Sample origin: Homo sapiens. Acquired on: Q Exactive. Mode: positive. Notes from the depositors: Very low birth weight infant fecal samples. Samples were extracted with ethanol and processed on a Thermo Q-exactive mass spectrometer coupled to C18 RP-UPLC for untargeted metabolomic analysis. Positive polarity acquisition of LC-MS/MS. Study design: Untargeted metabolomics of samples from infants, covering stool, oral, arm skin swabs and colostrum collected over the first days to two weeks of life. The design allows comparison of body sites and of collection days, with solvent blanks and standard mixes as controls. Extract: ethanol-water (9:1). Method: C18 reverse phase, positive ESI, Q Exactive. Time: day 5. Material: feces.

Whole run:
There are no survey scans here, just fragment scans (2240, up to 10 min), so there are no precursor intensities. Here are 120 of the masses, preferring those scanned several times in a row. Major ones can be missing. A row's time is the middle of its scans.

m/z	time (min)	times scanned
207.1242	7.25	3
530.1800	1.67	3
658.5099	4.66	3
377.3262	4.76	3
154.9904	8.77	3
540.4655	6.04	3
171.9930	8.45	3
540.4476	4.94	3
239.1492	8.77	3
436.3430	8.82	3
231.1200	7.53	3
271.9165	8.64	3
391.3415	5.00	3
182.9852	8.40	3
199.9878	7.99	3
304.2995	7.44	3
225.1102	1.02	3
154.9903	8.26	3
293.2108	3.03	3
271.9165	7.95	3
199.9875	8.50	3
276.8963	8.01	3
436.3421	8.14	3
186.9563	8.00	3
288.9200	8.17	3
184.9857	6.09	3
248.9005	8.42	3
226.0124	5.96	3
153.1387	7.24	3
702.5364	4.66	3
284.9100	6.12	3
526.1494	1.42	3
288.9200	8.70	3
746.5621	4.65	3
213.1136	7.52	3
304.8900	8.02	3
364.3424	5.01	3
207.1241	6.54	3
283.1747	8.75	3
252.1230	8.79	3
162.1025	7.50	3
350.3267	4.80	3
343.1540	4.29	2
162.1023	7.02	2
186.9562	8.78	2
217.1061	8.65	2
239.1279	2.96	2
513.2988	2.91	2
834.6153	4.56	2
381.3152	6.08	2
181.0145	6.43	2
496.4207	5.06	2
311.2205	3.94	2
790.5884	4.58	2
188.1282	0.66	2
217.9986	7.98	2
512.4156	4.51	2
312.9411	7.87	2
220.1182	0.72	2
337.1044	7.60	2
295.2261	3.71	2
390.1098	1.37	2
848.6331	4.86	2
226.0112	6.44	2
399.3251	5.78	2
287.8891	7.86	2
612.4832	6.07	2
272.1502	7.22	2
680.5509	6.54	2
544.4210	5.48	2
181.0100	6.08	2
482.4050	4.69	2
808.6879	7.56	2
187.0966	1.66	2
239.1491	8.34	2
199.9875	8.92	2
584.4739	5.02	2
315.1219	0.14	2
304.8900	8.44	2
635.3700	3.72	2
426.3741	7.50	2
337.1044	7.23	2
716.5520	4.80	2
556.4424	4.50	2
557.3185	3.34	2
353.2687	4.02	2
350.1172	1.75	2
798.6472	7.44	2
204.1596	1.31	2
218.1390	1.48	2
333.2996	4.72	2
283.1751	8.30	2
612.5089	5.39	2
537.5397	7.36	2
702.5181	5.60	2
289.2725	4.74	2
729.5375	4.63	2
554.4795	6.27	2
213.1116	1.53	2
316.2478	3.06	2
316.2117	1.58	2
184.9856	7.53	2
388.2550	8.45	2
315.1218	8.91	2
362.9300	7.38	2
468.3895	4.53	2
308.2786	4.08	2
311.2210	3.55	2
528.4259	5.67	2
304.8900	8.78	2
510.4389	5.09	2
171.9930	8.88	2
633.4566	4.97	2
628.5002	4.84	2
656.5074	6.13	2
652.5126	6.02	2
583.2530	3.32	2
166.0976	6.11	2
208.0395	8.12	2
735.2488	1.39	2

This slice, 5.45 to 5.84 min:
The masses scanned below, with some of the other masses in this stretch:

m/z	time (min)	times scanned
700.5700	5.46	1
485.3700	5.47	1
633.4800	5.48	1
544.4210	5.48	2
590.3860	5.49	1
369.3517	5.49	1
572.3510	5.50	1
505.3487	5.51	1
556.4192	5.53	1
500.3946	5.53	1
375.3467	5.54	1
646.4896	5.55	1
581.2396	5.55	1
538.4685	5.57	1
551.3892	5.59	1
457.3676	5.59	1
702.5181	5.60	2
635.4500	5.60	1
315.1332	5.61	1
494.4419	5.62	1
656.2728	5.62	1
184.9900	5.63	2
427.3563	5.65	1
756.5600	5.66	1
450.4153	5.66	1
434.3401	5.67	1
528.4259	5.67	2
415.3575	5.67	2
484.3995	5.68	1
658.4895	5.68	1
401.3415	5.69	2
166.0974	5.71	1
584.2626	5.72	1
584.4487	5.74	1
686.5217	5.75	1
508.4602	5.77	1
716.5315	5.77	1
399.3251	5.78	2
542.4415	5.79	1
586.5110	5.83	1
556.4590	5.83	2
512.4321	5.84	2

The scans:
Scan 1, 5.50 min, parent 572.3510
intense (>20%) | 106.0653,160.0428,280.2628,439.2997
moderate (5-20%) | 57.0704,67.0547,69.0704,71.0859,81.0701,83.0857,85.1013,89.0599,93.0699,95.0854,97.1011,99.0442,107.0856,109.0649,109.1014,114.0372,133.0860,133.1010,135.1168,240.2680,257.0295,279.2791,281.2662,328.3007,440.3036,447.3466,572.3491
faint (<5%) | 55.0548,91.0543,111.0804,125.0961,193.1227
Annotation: By mass alone: 135.1168 C10H15+, 133.1010 C10H13+, 133.0860 C6H13O3+, 109.1014 C8H13+, 109.0649 C7H9O+, 107.0856 C8H11+, 106.0653 C7H8N+, 99.0442 C5H7O2+, 97.1011 C7H13+, 95.0854 C7H11+, 93.0699 C7H9+, 89.0599 C4H9O2+, 85.1013 C6H13+, 83.0857 C6H11+, 81.0701 C6H9+, 71.0859 C5H11+, 69.0704 C5H9+, 67.0547 C5H7+, 57.0704 C4H9+. Ranked ion formulas (unconfirmed): C32H50N3O4S+ 0.10. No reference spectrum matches.

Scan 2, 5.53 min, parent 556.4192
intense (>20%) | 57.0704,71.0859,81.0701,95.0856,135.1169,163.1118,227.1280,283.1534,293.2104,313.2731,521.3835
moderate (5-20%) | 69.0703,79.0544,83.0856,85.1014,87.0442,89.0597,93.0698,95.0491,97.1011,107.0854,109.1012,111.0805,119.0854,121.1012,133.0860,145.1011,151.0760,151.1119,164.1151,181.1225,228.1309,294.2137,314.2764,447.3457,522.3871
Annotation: Likely formula C31H54O7 ([M+NH4]+, ion C31H58NO7+). Confidence 0.98.
Peak formulas, by exact mass: 57.0704 C4H9+ | 69.0703 C5H9+ | 71.0859 C5H11+ | 79.0544 C6H7+ | 81.0701 C6H9+ | 83.0856 C6H11+ | 85.1014 C6H13+ | 87.0442 C4H7O2+ | 93.0698 C7H9+ | 95.0491 C6H7O+ | 95.0856 C7H11+ | 97.1011 C7H13+ | 107.0854 C8H11+ | 109.1012 C8H13+ | 111.0805 C7H11O+ | 119.0854 C9H11+ | 121.1012 C9H13+ | 135.1169 C10H15+ | 145.1011 C11H13+ | 151.0760 C9H11O2+ | 151.1119 C10H15O+ | 163.1118 C11H15O+ | 181.1225 C11H17O2+ | 227.1280 C12H19O4+ | 283.1534 C15H23O5+ | 293.2104 C18H29O3+ | 313.2731 C19H37O3+ | 447.3457 C28H47O4+ | 521.3835 C31H53O6+

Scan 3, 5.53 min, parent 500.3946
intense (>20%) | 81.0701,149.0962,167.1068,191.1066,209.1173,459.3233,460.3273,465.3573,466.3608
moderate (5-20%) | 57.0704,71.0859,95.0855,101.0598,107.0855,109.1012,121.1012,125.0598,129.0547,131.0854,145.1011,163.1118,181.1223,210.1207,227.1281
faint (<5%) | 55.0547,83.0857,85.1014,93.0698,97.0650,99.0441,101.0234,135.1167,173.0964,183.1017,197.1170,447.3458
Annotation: Likely formula C28H50O6 ([M+NH4]+, ion C28H54NO6+). Confidence 0.92.
Peak formulas, by exact mass: 57.0704 C4H9+ | 71.0859 C5H11+ | 81.0701 C6H9+ | 93.0698 C7H9+ | 95.0855 C7H11+ | 99.0441 C5H7O2+ | 101.0234 C4H5O3+ | 101.0598 C5H9O2+ | 107.0855 C8H11+ | 109.1012 C8H13+ | 121.1012 C9H13+ | 125.0598 C7H9O2+ | 129.0547 C6H9O3+ | 131.0854 C10H11+ | 145.1011 C11H13+ | 149.0962 C10H13O+ | 163.1118 C11H15O+ | 167.1068 C10H15O2+ | 173.0964 C12H13O+ | 181.1223 C11H17O2+ | 191.1066 C12H15O2+ | 197.1170 C11H17O3+ | 209.1173 C12H17O3+ | 227.1281 C12H19O4+ | 465.3573 C28H49O5+

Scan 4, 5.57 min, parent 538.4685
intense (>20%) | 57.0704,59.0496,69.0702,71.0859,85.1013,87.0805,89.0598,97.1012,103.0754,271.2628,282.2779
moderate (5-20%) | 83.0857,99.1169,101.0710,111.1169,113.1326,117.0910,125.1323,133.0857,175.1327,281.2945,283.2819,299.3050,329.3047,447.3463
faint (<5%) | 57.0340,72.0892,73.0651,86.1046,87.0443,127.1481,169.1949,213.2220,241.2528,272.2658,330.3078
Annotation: Composition C29H64NO7+; not identified further. Confidence 0.93.
Peak formulas, by exact mass: 57.0704 C4H9+ | 59.0496 C3H7O+ | 69.0702 C5H9+ | 71.0859 C5H11+ | 83.0857 C6H11+ | 85.1013 C6H13+ | 87.0443 C4H7O2+ | 87.0805 C5H11O+ | 97.1012 C7H13+ | 99.1169 C7H15+ | 103.0754 C5H11O2+ | 111.1169 C8H15+ | 113.1326 C8H17+ | 117.0910 C6H13O2+ | 125.1323 C9H17+ | 175.1327 C9H19O3+ | 271.2628 C17H35O2+ | 282.2779 C18H36NO+

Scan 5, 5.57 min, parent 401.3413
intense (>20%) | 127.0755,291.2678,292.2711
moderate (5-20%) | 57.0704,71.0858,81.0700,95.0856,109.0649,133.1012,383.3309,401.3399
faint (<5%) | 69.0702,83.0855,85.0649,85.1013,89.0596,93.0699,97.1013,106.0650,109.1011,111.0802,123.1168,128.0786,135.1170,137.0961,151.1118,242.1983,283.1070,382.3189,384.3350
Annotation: Ion formula probably C27H45O2+. Confidence 0.64.
Peak formulas, by exact mass: 57.0704 C4H9+ | 69.0702 C5H9+ | 71.0858 C5H11+ | 81.0700 C6H9+ | 95.0856 C7H11+ | 97.1013 C7H13+ | 109.0649 C7H9O+ | 127.0755 C7H11O2+ | 133.1012 C10H13+ | 291.2678 C20H35O+ | 383.3309 C27H43O+ | 401.3399 precursor

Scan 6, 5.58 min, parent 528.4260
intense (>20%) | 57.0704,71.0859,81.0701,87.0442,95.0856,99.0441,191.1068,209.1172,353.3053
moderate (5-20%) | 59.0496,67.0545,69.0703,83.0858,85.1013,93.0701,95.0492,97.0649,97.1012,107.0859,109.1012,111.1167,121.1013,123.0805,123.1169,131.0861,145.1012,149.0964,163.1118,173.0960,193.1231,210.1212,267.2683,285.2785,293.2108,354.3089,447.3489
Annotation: Likely formula C30H54O6 ([M+NH4]+, ion C30H58NO6+). Confidence 0.95.
Peak formulas, by exact mass: 57.0704 C4H9+ | 59.0496 C3H7O+ | 67.0545 C5H7+ | 69.0703 C5H9+ | 71.0859 C5H11+ | 81.0701 C6H9+ | 83.0858 C6H11+ | 85.1013 C6H13+ | 87.0442 C4H7O2+ | 93.0701 C7H9+ | 95.0492 C6H7O+ | 95.0856 C7H11+ | 97.0649 C6H9O+ | 97.1012 C7H13+ | 99.0441 C5H7O2+ | 107.0859 C8H11+ | 109.1012 C8H13+ | 111.1167 C8H15+ | 121.1013 C9H13+ | 123.0805 C8H11O+ | 123.1169 C9H15+ | 131.0861 C10H11+ | 145.1012 C11H13+ | 149.0964 C10H13O+ | 163.1118 C11H15O+ | 173.0960 C12H13O+ | 191.1068 C12H15O2+ | 193.1231 C12H17O2+ | 209.1172 C12H17O3+ | 267.2683 C18H35O+ | 285.2785 C18H37O2+ | 353.3053 C22H41O3+ | 447.3489 C28H47O4+

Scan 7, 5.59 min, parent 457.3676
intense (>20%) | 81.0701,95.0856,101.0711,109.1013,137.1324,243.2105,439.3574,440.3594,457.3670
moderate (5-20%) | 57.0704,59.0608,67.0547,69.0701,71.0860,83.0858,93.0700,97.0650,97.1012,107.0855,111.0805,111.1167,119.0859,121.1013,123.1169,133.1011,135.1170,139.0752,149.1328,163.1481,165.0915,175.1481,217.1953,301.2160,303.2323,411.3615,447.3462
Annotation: Likely formula C30H48O3 ([M+H]+, ion C30H49O3+). Confidence 0.91.
Peak formulas, by exact mass: 57.0704 C4H9+ | 67.0547 C5H7+ | 69.0701 C5H9+ | 71.0860 C5H11+ | 81.0701 C6H9+ | 83.0858 C6H11+ | 93.0700 C7H9+ | 95.0856 C7H11+ | 97.0650 C6H9O+ | 97.1012 C7H13+ | 107.0855 C8H11+ | 109.1013 C8H13+ | 111.0805 C7H11O+ | 111.1167 C8H15+ | 119.0859 C9H11+ | 121.1013 C9H13+ | 123.1169 C9H15+ | 133.1011 C10H13+ | 135.1170 C10H15+ | 137.1324 C10H17+ | 139.0752 C8H11O2+ | 149.1328 C11H17+ | 163.1481 C12H19+ | 165.0915 C10H13O2+ | 175.1481 C13H19+ | 217.1953 C16H25+ | 243.2105 C18H27+ | 301.2160 C20H29O2+ | 303.2323 C20H31O2+ | 411.3615 C29H47O+ | 439.3574 C30H47O2+ | 457.3670 precursor

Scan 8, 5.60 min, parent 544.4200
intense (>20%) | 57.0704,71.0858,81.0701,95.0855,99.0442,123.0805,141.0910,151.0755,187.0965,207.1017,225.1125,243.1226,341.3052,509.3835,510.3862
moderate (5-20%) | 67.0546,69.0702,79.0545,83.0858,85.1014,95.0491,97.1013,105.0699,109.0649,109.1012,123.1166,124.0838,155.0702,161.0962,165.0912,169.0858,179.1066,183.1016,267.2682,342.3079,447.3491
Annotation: Likely formula C30H54O7 ([M+NH4]+, ion C30H58NO7+). Confidence 0.99.
Peak formulas, by exact mass: 57.0704 C4H9+ | 67.0546 C5H7+ | 69.0702 C5H9+ | 71.0858 C5H11+ | 79.0545 C6H7+ | 81.0701 C6H9+ | 83.0858 C6H11+ | 85.1014 C6H13+ | 95.0491 C6H7O+ | 95.0855 C7H11+ | 97.1013 C7H13+ | 99.0442 C5H7O2+ | 105.0699 C8H9+ | 109.0649 C7H9O+ | 109.1012 C8H13+ | 123.0805 C8H11O+ | 123.1166 C9H15+ | 141.0910 C8H13O2+ | 151.0755 C9H11O2+ | 155.0702 C8H11O3+ | 161.0962 C11H13O+ | 165.0912 C10H13O2+ | 169.0858 C9H13O3+ | 179.1066 C11H15O2+ | 183.1016 C10H15O3+ | 187.0965 C9H15O4+ | 207.1017 C12H15O3+ | 225.1125 C12H17O4+ | 243.1226 C12H19O5+ | 267.2682 C18H35O+ | 341.3052 C21H41O3+ | 447.3491 C28H47O4+ | 509.3835 C30H53O6+

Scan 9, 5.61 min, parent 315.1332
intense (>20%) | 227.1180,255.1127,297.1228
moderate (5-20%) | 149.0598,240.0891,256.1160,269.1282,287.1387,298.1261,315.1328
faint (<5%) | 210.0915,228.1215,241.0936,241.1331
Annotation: Likely formula C17H18N2O4 ([M+H]+, ion C17H19N2O4+). Confidence 0.97.
Peak formulas, by exact mass: 149.0598 C9H9O2+ | 227.1180 C14H15N2O+ | 240.0891 C14H12N2O2+• | 255.1127 C15H15N2O2+ | 269.1282 C16H17N2O2+ | 287.1387 C16H19N2O3+ | 297.1228 C17H17N2O3+ | 315.1328 precursor

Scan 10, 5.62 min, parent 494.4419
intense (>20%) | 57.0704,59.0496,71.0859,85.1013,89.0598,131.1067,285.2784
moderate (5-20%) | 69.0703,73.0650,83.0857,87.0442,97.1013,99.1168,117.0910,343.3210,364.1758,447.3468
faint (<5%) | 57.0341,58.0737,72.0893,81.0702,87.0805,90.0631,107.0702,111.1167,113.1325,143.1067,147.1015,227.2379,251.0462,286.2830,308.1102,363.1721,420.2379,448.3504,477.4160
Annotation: Likely formula C27H56O6 ([M+NH4]+, ion C27H60NO6+). Confidence 0.95. Class: Organooxygen compounds.
Ranked candidates for C27H56O6 [M+NH4]+: 0.19 CCCCCCCCCCCCOCC(C)OCC(C)OCC(C)OCC(C)OCC(C)O (in silico) | 0.12 CCCCCCCCCCCCOC(C)COC(C)COC(C)COC(C)COC(C)CO | 0.69 none of these
Peak formulas, by exact mass: 57.0341 C3H5O+ | 57.0704 C4H9+ | 59.0496 C3H7O+ | 69.0703 C5H9+ | 71.0859 C5H11+ | 73.0650 C4H9O+ | 83.0857 C6H11+ | 85.1013 C6H13+ | 87.0442 C4H7O2+ | 97.1013 C7H13+ | 99.1168 C7H15+ | 111.1167 C8H15+ | 117.0910 C6H13O2+ | 131.1067 C7H15O2+ | 143.1067 C8H15O2+ | 147.1015 C7H15O3+ | 227.2379 C15H31O+ | 477.4160 C27H57O6+

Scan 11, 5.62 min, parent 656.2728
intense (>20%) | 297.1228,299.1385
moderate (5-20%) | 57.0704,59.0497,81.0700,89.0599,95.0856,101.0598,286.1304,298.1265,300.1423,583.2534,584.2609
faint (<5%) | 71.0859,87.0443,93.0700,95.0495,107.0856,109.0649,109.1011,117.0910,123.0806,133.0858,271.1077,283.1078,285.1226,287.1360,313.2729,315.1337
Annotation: By mass alone: 101.0598 C5H9O2+, 95.0856 C7H11+, 89.0599 C4H9O2+, 81.0700 C6H9+, 59.0497 C3H7O+, 57.0704 C4H9+. No confident formula. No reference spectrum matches.

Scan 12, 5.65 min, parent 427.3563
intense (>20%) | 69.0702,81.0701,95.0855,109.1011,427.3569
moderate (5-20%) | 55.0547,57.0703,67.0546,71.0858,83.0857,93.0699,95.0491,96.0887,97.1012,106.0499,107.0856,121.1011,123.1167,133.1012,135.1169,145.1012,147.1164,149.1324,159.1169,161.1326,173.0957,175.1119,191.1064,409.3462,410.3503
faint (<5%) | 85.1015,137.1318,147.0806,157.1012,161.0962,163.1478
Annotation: Composition C29H47O2+; not identified further. Confidence 0.98.
Ranked candidates for C29H46O2 [M+H]+: 0.07 CCC(CCC(C)C1CCC2(C)C1CCC1C2CC(=O)C2=CC(=O)CCC21C)C(C)C | 0.06 CCC(CCC(C)C1CCC2C3=CC(=O)C4CC(=O)CCC4(C)C3CCC21C)C(C)C (in silico) | 0.87 none of these
Peak formulas, by exact mass: 55.0547 C4H7+ | 57.0703 C4H9+ | 67.0546 C5H7+ | 69.0702 C5H9+ | 71.0858 C5H11+ | 81.0701 C6H9+ | 83.0857 C6H11+ | 85.1015 C6H13+ | 93.0699 C7H9+ | 95.0491 C6H7O+ | 95.0855 C7H11+ | 97.1012 C7H13+ | 107.0856 C8H11+ | 109.1011 C8H13+ | 121.1011 C9H13+ | 123.1167 C9H15+ | 133.1012 C10H13+ | 135.1169 C10H15+ | 137.1318 C10H17+ | 145.1012 C11H13+ | 147.0806 C10H11O+ | 147.1164 C11H15+ | 149.1324 C11H17+ | 157.1012 C12H13+ | 159.1169 C12H15+ | 161.0962 C11H13O+ | 161.1326 C12H17+ | 163.1478 C12H19+ | 173.0957 C12H13O+ | 175.1119 C12H15O+ | 191.1064 C12H15O2+ | 409.3462 C29H45O+ | 427.3569 precursor

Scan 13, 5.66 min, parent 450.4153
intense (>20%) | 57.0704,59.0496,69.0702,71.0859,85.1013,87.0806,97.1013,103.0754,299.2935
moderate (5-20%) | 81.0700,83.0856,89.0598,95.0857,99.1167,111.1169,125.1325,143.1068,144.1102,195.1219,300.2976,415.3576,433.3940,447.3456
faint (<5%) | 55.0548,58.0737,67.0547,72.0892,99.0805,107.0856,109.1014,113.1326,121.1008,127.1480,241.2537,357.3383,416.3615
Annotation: Likely formula C25H52O5 ([M+NH4]+, ion C25H56NO5+). Confidence 0.91.
Ranked candidates for C25H52O5 [M+NH4]+: 0.19 CCCCCCCCCCCCCOCC(C)OCC(C)OCC(C)OCC(C)O (in silico) | 0.81 none of these
Peak formulas, by exact mass: 57.0704 C4H9+ | 59.0496 C3H7O+ | 69.0702 C5H9+ | 71.0859 C5H11+ | 81.0700 C6H9+ | 83.0856 C6H11+ | 85.1013 C6H13+ | 87.0806 C5H11O+ | 95.0857 C7H11+ | 97.1013 C7H13+ | 99.1167 C7H15+ | 103.0754 C5H11O2+ | 111.1169 C8H15+ | 125.1325 C9H17+ | 143.1068 C8H15O2+ | 195.1219 C8H19O5+

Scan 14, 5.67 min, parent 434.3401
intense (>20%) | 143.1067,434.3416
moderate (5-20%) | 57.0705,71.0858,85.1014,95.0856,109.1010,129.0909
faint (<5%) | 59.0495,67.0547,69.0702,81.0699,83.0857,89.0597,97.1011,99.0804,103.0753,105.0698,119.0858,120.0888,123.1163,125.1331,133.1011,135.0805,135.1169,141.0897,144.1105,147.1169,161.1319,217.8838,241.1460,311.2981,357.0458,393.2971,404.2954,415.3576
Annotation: By mass alone: 161.1319 C12H17+, 147.1169 C11H15+, 143.1067 C8H15O2+, 135.1169 C10H15+, 135.0805 C9H11O+, 133.1011 C10H13+, 125.1331 C9H17+, 123.1163 C9H15+, 119.0858 C9H11+, 109.1010 C8H13+, 105.0698 C8H9+, 103.0753 C5H11O2+, 97.1011 C7H13+, 95.0856 C7H11+, 89.0597 C4H9O2+, 85.1014 C6H13+, 83.0857 C6H11+, 81.0699 C6H9+, 71.0858 C5H11+, 69.0702 C5H9+, 67.0547 C5H7+, 59.0495 C3H7O+, 57.0705 C4H9+. No confident formula. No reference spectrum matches.

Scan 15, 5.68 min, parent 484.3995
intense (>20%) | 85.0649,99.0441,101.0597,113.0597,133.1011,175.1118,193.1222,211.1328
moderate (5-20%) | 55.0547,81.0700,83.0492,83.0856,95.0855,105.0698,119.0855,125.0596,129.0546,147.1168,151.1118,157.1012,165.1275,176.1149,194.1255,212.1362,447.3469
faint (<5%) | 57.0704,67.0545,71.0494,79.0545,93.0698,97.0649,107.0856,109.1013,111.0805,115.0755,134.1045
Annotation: Likely formula C28H50O5 ([M+NH4]+, ion C28H54NO5+). Confidence 0.96.
Peak formulas, by exact mass: 55.0547 C4H7+ | 57.0704 C4H9+ | 67.0545 C5H7+ | 79.0545 C6H7+ | 81.0700 C6H9+ | 83.0492 C5H7O+ | 83.0856 C6H11+ | 85.0649 C5H9O+ | 93.0698 C7H9+ | 95.0855 C7H11+ | 97.0649 C6H9O+ | 99.0441 C5H7O2+ | 101.0597 C5H9O2+ | 105.0698 C8H9+ | 109.1013 C8H13+ | 111.0805 C7H11O+ | 113.0597 C6H9O2+ | 115.0755 C6H11O2+ | 119.0855 C9H11+ | 125.0596 C7H9O2+ | 129.0546 C6H9O3+ | 133.1011 C10H13+ | 147.1168 C11H15+ | 151.1118 C10H15O+ | 157.1012 C12H13+ | 165.1275 C11H17O+ | 175.1118 C12H15O+ | 193.1222 C12H17O2+ | 211.1328 C12H19O3+

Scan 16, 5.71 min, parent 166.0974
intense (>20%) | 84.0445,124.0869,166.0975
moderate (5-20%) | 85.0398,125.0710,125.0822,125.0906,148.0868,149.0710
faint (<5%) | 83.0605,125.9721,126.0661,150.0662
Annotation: Likely formula C8H11N3O ([M+H]+, ion C8H12N3O+). Confidence 0.87.
Ranked candidates for C8H11N3O [M+H]+: 0.09 N-(2,5-dimethylpyrimidin-4-yl)acetamide, CC(=O)Nc1nc(C)ncc1C (in silico) | 0.04 CC(=O)Nc1cnc(C)nc1C (in silico) | 0.04 CC(=O)Nc1nc(C)cnc1C (in silico) | 0.83 none of these
Peak formulas, by exact mass: 83.0605 C4H7N2+ | 84.0445 C4H6NO+ | 85.0398 C3H5N2O+ | 124.0869 C6H10N3+ | 125.0710 C6H9N2O+ | 126.0661 C5H8N3O+ | 148.0868 C8H10N3+ | 149.0710 C8H9N2O+ | 166.0975 precursor

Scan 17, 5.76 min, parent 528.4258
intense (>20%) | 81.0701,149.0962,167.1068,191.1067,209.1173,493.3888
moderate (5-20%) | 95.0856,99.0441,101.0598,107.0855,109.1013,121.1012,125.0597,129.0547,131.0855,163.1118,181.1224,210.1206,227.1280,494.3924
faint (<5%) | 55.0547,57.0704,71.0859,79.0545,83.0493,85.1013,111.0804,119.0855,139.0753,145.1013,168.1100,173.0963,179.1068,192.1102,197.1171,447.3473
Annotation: Likely formula C30H54O6 ([M+NH4]+, ion C30H58NO6+). Confidence 0.96.
Peak formulas, by exact mass: 57.0704 C4H9+ | 71.0859 C5H11+ | 81.0701 C6H9+ | 95.0856 C7H11+ | 99.0441 C5H7O2+ | 101.0598 C5H9O2+ | 107.0855 C8H11+ | 109.1013 C8H13+ | 121.1012 C9H13+ | 125.0597 C7H9O2+ | 129.0547 C6H9O3+ | 131.0855 C10H11+ | 145.1013 C11H13+ | 149.0962 C10H13O+ | 163.1118 C11H15O+ | 167.1068 C10H15O2+ | 173.0963 C12H13O+ | 181.1224 C11H17O2+ | 191.1067 C12H15O2+ | 209.1173 C12H17O3+ | 227.1280 C12H19O4+ | 493.3888 C30H53O5+

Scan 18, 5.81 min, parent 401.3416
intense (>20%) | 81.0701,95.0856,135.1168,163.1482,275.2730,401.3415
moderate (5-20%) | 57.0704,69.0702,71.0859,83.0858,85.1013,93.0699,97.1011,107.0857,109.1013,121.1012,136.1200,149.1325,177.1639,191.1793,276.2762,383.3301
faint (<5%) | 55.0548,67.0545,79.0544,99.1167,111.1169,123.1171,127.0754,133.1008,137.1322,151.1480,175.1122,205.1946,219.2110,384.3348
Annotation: Composition C27H45O2+; not identified further. Confidence 1.00.
Peak formulas, by exact mass: 55.0548 C4H7+ | 57.0704 C4H9+ | 67.0545 C5H7+ | 69.0702 C5H9+ | 71.0859 C5H11+ | 79.0544 C6H7+ | 81.0701 C6H9+ | 83.0858 C6H11+ | 85.1013 C6H13+ | 93.0699 C7H9+ | 95.0856 C7H11+ | 97.1011 C7H13+ | 107.0857 C8H11+ | 109.1013 C8H13+ | 111.1169 C8H15+ | 121.1012 C9H13+ | 123.1171 C9H15+ | 127.0754 C7H11O2+ | 135.1168 C10H15+ | 137.1322 C10H17+ | 149.1325 C11H17+ | 151.1480 C11H19+ | 163.1482 C12H19+ | 175.1122 C12H15O+ | 177.1639 C13H21+ | 191.1793 C14H23+ | 205.1946 C15H25+ | 219.2110 C16H27+ | 275.2730 C20H35+ | 383.3301 C27H43O+ | 401.3415 precursor

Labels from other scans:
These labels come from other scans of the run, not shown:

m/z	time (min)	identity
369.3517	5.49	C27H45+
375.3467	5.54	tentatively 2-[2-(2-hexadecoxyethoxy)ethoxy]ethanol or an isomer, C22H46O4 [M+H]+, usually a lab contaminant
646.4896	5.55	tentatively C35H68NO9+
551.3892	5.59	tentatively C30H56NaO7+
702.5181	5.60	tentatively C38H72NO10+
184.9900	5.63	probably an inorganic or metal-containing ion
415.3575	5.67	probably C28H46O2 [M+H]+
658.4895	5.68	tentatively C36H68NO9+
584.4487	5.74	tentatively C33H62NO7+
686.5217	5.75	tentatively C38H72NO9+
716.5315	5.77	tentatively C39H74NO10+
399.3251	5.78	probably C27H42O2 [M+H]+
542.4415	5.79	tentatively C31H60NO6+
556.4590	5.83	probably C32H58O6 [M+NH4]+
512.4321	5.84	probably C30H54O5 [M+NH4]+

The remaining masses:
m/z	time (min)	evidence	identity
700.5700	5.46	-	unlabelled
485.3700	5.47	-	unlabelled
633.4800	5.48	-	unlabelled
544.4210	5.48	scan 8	probably C30H54O7 [M+NH4]+
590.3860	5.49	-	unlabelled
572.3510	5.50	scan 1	unlabelled
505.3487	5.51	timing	probably [M+Na]+ of the molecule that gives 500.3946 (C28H50O6)
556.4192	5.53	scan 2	probably C31H54O7 [M+NH4]+
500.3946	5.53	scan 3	probably C28H50O6 [M+NH4]+
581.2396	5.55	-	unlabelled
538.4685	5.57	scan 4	C29H64NO7+
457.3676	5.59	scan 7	probably C30H48O3 [M+H]+
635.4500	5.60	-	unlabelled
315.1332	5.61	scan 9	probably C17H18N2O4 [M+H]+
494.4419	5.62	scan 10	probably C27H56O6 [M+NH4]+
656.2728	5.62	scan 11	unlabelled
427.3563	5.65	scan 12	C29H47O2+
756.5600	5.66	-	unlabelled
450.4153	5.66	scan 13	probably C25H52O5 [M+NH4]+
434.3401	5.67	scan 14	unlabelled
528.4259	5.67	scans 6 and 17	probably C30H54O6 [M+NH4]+
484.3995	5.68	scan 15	probably C28H50O5 [M+NH4]+
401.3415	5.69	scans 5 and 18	tentatively C27H45O2+
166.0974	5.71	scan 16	probably C8H11N3O [M+H]+
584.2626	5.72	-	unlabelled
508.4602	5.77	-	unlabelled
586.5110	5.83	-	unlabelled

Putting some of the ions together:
- At 5.53 min, 2 masses probably come from one molecule, C28H50O6: 500.3946 [M+NH4]+ and 505.3487 [M+Na]+.